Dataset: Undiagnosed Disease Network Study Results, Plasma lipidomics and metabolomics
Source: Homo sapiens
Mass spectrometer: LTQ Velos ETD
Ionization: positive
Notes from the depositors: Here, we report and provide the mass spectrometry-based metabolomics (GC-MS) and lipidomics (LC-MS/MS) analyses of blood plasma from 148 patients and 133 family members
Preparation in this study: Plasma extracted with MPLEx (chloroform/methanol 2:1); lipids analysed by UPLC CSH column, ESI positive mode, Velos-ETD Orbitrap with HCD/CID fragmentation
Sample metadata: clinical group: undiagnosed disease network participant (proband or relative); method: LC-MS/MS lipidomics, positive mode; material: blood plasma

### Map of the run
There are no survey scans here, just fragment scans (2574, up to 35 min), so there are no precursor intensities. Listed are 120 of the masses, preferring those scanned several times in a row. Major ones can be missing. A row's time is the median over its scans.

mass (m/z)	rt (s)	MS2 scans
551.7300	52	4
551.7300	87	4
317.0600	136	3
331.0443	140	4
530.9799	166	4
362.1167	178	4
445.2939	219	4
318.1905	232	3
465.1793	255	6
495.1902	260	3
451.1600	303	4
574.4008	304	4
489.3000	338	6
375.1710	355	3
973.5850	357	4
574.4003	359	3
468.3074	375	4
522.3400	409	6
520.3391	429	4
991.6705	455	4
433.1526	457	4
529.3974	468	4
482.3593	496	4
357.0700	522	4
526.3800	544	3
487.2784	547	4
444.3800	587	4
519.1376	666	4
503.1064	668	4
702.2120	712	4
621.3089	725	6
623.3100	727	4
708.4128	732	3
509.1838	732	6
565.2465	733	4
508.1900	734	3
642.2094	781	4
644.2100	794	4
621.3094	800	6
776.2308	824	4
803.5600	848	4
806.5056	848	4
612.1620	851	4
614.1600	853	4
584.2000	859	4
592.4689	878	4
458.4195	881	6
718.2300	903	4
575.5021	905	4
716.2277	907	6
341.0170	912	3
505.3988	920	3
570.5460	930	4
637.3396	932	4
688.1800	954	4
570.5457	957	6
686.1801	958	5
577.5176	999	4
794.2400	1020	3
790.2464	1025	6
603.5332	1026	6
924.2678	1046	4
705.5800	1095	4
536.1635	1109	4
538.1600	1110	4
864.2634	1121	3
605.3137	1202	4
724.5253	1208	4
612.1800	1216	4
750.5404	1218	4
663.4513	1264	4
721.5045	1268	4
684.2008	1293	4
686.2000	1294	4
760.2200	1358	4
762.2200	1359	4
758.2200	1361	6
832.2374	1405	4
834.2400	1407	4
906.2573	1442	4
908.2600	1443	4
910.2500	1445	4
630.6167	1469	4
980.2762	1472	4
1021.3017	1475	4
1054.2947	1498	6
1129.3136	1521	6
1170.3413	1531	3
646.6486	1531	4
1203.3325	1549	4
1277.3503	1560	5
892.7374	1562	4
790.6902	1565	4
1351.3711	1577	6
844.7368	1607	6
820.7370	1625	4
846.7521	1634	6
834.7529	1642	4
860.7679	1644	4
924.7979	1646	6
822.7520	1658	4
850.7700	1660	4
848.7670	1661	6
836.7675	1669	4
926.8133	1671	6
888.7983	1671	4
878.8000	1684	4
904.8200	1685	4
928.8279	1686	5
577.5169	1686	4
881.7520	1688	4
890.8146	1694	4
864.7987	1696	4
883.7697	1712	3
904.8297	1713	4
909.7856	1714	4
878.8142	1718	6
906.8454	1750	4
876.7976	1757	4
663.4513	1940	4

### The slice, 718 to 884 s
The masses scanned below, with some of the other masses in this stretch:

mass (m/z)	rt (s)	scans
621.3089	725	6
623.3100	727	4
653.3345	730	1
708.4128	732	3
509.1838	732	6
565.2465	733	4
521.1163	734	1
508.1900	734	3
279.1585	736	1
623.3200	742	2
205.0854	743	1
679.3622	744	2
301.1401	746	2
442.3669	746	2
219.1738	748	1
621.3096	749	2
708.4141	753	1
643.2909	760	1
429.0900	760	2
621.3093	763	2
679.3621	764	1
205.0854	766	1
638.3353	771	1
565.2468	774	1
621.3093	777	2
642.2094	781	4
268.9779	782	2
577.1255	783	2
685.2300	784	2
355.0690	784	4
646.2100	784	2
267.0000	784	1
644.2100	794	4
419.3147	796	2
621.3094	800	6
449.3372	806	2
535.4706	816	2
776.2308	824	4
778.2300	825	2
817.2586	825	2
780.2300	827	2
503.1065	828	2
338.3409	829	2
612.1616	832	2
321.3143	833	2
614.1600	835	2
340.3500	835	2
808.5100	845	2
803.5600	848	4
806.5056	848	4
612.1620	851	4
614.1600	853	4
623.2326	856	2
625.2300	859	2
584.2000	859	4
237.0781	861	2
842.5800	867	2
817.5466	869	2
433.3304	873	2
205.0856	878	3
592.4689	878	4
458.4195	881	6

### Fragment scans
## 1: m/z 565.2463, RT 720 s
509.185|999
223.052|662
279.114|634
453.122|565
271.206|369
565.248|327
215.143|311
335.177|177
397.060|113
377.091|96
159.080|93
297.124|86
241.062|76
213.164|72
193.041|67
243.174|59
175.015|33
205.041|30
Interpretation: Ion formula probably C29H43O7P2+. (p = 0.58).
Peak formulas, by exact mass: 159.080 C11H11O+ | 213.164 C16H21+ | 215.143 C15H19O+ | 223.052 C11H12O3P+ | 241.062 C11H14O4P+ | 243.174 C17H23O+ | 271.206 C19H27O+ | 279.114 C15H20O3P+ | 297.124 C15H22O4P+ | 335.177 C19H28O3P+ | 377.091 C15H23O7P2+ | 397.060 C17H19O7P2+ | 453.122 C21H27O7P2+ | 509.185 C25H35O7P2+ (loss of C4H8) | 565.248 precursor

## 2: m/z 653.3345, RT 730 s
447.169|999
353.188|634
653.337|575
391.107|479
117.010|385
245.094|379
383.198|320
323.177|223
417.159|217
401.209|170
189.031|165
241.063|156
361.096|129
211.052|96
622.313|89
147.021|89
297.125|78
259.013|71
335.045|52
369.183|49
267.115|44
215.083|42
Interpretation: Ion formula probably C34H55O8P2+. (p = 0.57).
Peak formulas, by exact mass: 147.021 C5H8O3P+ | 189.031 C7H10O4P+ | 211.052 C10H12O3P+ | 215.083 C10H16O3P+ | 241.063 C11H14O4P+ | 245.094 C11H18O4P+ | 259.013 C6H13O7P2+ | 267.115 C14H20O3P+ | 297.125 C15H22O4P+ | 323.177 C18H28O3P+ | 335.045 C12H17O7P2+ | 353.188 C19H30O4P+ | 361.096 C15H23O6P2+ | 369.183 C19H30O5P+ | 383.198 C20H32O5P+ | 391.107 C16H25O7P2+ | 417.159 C19H31O6P2+ | 447.169 C20H33O7P2+ | 653.337 precursor

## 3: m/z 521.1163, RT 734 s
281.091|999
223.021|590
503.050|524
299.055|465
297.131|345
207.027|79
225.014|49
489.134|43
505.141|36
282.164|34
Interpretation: Reads as siloxane background ion. A better scan would help confirm this. (p = 0.93)

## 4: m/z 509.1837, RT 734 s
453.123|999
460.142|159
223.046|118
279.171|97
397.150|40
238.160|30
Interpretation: Candidate ion formulas, none certain: C26H29N4O5S+, score 0.13. Precursor loses C4H8 to 453.123.

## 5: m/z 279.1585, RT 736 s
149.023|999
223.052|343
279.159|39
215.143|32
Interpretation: Tentatively Dibutyl phthalate, CCCCOC(=O)c1ccccc1C(=O)OCCCC or a related isomer (C16H22O4, [M+H]+). (p = 0.52). Class: Benzene and substituted derivatives.
Peak formulas, by exact mass: 149.023 C8H5O3+ | 279.159 precursor

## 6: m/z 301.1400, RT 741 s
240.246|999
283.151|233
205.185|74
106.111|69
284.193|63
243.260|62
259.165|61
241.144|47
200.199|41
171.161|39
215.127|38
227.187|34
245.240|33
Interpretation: The ion is C16H22NaO4+. This ion alone may not settle the call.

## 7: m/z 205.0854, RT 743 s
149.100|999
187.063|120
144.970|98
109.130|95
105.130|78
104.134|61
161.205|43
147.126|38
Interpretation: Ion formula probably C12H13O3+. A better scan would help confirm this. Some main peaks are unassigned, so the spectrum may be mixed.

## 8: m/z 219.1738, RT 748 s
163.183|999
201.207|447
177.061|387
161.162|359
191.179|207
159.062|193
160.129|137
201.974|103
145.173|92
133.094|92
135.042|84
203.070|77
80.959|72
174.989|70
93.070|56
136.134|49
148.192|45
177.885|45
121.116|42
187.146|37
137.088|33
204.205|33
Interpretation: Precursor loses CO to 191.179. Fragments with one fitting formula: 93.070 C7H9+.

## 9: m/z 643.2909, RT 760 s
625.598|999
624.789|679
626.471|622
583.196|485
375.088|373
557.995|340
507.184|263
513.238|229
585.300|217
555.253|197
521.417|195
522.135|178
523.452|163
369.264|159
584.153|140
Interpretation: The ion is C33H50NaO7P2+. This ion alone may not settle the call.

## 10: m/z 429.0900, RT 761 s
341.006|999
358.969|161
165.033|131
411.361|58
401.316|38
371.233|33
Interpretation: Reads as siloxane background ion. A better scan would help confirm this. (p = 0.93)

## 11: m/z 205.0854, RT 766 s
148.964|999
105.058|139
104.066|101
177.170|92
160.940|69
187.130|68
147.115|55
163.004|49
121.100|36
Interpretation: Ion formula probably C12H13O3+. A better scan would help confirm this. Some main peaks are unassigned, so the spectrum may be mixed.

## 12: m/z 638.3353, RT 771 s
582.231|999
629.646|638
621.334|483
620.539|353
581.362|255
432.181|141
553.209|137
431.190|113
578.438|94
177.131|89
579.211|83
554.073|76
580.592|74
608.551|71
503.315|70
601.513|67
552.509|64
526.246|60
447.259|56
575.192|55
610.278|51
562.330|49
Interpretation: Ion formula probably C33H54NO7P2+. This ion alone may not settle the call. Some main peaks are unassigned, so the spectrum may be mixed.

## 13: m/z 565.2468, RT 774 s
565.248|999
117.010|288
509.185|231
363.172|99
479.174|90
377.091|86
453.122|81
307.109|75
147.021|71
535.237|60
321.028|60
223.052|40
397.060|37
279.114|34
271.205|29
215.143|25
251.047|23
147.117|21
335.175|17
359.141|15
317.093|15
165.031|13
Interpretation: Candidate ion formulas, none certain: C29H43O7P2+, score 0.12. Precursor loses CH2O to 535.237, C4H8 to 509.185. Fragments with one fitting formula: 147.117 C11H15+.

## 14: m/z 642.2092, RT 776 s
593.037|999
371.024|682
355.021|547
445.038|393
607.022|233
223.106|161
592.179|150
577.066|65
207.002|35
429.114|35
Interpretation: Reads as siloxane background ion. A better scan would help confirm this. (p = 0.93)

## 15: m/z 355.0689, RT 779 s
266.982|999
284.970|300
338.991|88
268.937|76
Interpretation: Reads as siloxane background ion. A better scan would help confirm this. (p = 0.93)

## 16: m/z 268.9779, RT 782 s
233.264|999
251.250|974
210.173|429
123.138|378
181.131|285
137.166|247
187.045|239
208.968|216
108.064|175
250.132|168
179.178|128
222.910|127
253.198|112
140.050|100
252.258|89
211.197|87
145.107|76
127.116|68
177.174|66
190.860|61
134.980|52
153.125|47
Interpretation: Reads as inorganic or metal-containing ion. A better scan would help confirm this. (p = 0.78)

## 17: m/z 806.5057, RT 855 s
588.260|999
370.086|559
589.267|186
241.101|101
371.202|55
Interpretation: Ion formula probably C48H69N3NaO6+. A better scan would help confirm this. Some main peaks are unassigned, so the spectrum may be mixed.

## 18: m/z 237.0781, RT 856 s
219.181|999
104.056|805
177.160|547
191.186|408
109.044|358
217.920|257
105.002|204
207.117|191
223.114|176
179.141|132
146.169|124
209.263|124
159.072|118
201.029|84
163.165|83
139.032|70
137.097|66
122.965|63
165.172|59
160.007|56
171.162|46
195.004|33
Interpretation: Ion formula probably C12H14ClN2O+. A better scan would help confirm this. Some main peaks are unassigned, so the spectrum may be mixed.

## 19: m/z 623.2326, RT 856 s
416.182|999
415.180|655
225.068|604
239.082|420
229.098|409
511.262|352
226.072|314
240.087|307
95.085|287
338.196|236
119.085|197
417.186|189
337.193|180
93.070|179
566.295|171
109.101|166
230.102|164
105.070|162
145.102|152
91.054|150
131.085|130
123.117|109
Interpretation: Fragments with one fitting formula: 131.085 C10H11+, 123.117 C9H15+, 119.085 C9H11+, 109.101 C8H13+, 105.070 C8H9+, 95.085 C7H11+, 93.070 C7H9+, 91.054 C7H7+. Often a marker: 91.054 (benzyl or tropylium); isomers are possible.

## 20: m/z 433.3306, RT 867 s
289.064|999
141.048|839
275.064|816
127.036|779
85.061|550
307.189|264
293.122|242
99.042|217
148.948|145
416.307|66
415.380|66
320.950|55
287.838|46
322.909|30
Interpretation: Ion formula probably C27H45O4+. A better scan would help confirm this. Some main peaks are unassigned, so the spectrum may be mixed.

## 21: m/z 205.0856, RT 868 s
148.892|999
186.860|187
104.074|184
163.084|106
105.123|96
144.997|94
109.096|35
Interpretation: Ion formula probably C12H13O3+. A better scan would help confirm this. Some main peaks are unassigned, so the spectrum may be mixed.

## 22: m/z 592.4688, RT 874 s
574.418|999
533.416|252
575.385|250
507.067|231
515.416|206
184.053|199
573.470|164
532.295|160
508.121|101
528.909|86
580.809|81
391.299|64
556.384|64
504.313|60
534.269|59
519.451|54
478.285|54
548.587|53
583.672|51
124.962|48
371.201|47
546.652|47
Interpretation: The ion is C32H67NO6P+. A better scan would help confirm this. Some main peaks are unassigned, so the spectrum may be mixed.

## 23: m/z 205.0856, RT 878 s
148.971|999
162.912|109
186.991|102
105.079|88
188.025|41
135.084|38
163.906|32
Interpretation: Ion formula probably C12H13O3+. A better scan would help confirm this. Some main peaks are unassigned, so the spectrum may be mixed.

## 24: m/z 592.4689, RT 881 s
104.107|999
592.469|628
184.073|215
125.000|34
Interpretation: Ion C32H67NO6P+, likely [M+H]+ of C32H66NO6P; structure open. (p = 0.98). Class: Glycerophospholipids.
Peak formulas, by exact mass: 104.107 C5H14NO+ | 184.073 C5H15NO4P+ | 592.469 precursor

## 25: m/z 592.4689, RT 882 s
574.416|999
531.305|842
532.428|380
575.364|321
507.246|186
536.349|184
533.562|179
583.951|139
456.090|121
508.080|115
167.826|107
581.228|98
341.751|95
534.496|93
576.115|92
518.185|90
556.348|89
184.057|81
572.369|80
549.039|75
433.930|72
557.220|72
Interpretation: The ion is C32H67NO6P+. A better scan would help confirm this. Some main peaks are unassigned, so the spectrum may be mixed.

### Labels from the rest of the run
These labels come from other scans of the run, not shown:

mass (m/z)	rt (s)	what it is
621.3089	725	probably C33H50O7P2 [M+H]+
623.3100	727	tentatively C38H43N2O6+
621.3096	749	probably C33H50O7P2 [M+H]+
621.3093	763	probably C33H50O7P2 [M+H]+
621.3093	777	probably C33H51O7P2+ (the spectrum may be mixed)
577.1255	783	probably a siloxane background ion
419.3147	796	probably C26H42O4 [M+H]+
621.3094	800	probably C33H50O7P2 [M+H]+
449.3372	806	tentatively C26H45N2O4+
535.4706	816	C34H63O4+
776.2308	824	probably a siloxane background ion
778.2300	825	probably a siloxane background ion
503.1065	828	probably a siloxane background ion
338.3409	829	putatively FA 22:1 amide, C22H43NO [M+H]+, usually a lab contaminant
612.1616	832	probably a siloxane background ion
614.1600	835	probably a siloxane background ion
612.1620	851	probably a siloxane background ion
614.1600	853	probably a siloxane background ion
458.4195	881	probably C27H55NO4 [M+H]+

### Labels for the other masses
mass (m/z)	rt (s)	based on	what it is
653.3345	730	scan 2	tentatively C34H55O8P2+
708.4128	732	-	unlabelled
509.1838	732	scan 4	unlabelled
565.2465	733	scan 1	tentatively C29H43O7P2+
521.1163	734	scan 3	probably a siloxane background ion
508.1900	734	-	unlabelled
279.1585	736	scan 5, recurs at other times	tentatively Dibutyl phthalate or an isomer, C16H22O4 [M+H]+, usually a lab contaminant (perhaps background, or a peak's tail)
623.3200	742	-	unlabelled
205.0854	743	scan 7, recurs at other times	tentatively C12H13O3+ (the spectrum may be mixed) (perhaps background, or a peak's tail)
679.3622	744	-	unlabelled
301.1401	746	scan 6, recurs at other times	probably C16H22NaO4+ (perhaps background, or a peak's tail)
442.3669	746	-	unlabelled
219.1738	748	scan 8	unlabelled
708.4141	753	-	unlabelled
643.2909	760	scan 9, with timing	probably [M+Na]+ of the molecule that gives 621.3093 (C33H50O7P2)
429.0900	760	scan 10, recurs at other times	probably a siloxane background ion (perhaps background, or a peak's tail)
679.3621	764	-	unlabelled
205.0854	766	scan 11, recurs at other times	tentatively C12H13O3+ (the spectrum may be mixed) (perhaps background, or a peak's tail)
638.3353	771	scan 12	tentatively C33H54NO7P2+ (the spectrum may be mixed)
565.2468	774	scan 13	unlabelled
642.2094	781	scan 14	probably a siloxane background ion
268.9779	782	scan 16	probably an inorganic or metal-containing ion
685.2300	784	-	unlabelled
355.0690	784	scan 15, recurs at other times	probably a siloxane background ion (perhaps background, or a peak's tail)
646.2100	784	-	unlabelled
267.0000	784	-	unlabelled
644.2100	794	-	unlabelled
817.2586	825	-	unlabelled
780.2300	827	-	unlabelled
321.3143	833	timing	probably [M+H-NH3]+ of the molecule that gives 338.3409 (putatively FA 22:1 amide), usually a lab contaminant
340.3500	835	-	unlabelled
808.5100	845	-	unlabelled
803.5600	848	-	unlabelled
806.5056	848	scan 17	tentatively C48H69N3NaO6+ (the spectrum may be mixed)
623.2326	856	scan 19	unlabelled
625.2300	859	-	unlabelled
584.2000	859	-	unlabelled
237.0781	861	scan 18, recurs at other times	tentatively C12H14ClN2O+ (the spectrum may be mixed) (perhaps background, or a peak's tail)
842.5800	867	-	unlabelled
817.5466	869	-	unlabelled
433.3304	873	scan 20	tentatively C27H45O4+ (the spectrum may be mixed)
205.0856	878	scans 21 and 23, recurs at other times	tentatively C12H13O3+ (the spectrum may be mixed) (perhaps background, or a peak's tail)
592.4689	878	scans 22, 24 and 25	probably C32H66NO6P [M+H]+

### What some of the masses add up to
- At 763 s, 2 masses probably come from one molecule, C33H50O7P2: 621.3093 [M+H]+ and 643.2909 [M+Na]+.
- At 829 s, 2 masses probably come from one molecule, putatively FA 22:1 amide (C22H43NO), usually a lab contaminant: 338.3409 [M+H]+ and 321.3143 [M+H-NH3]+.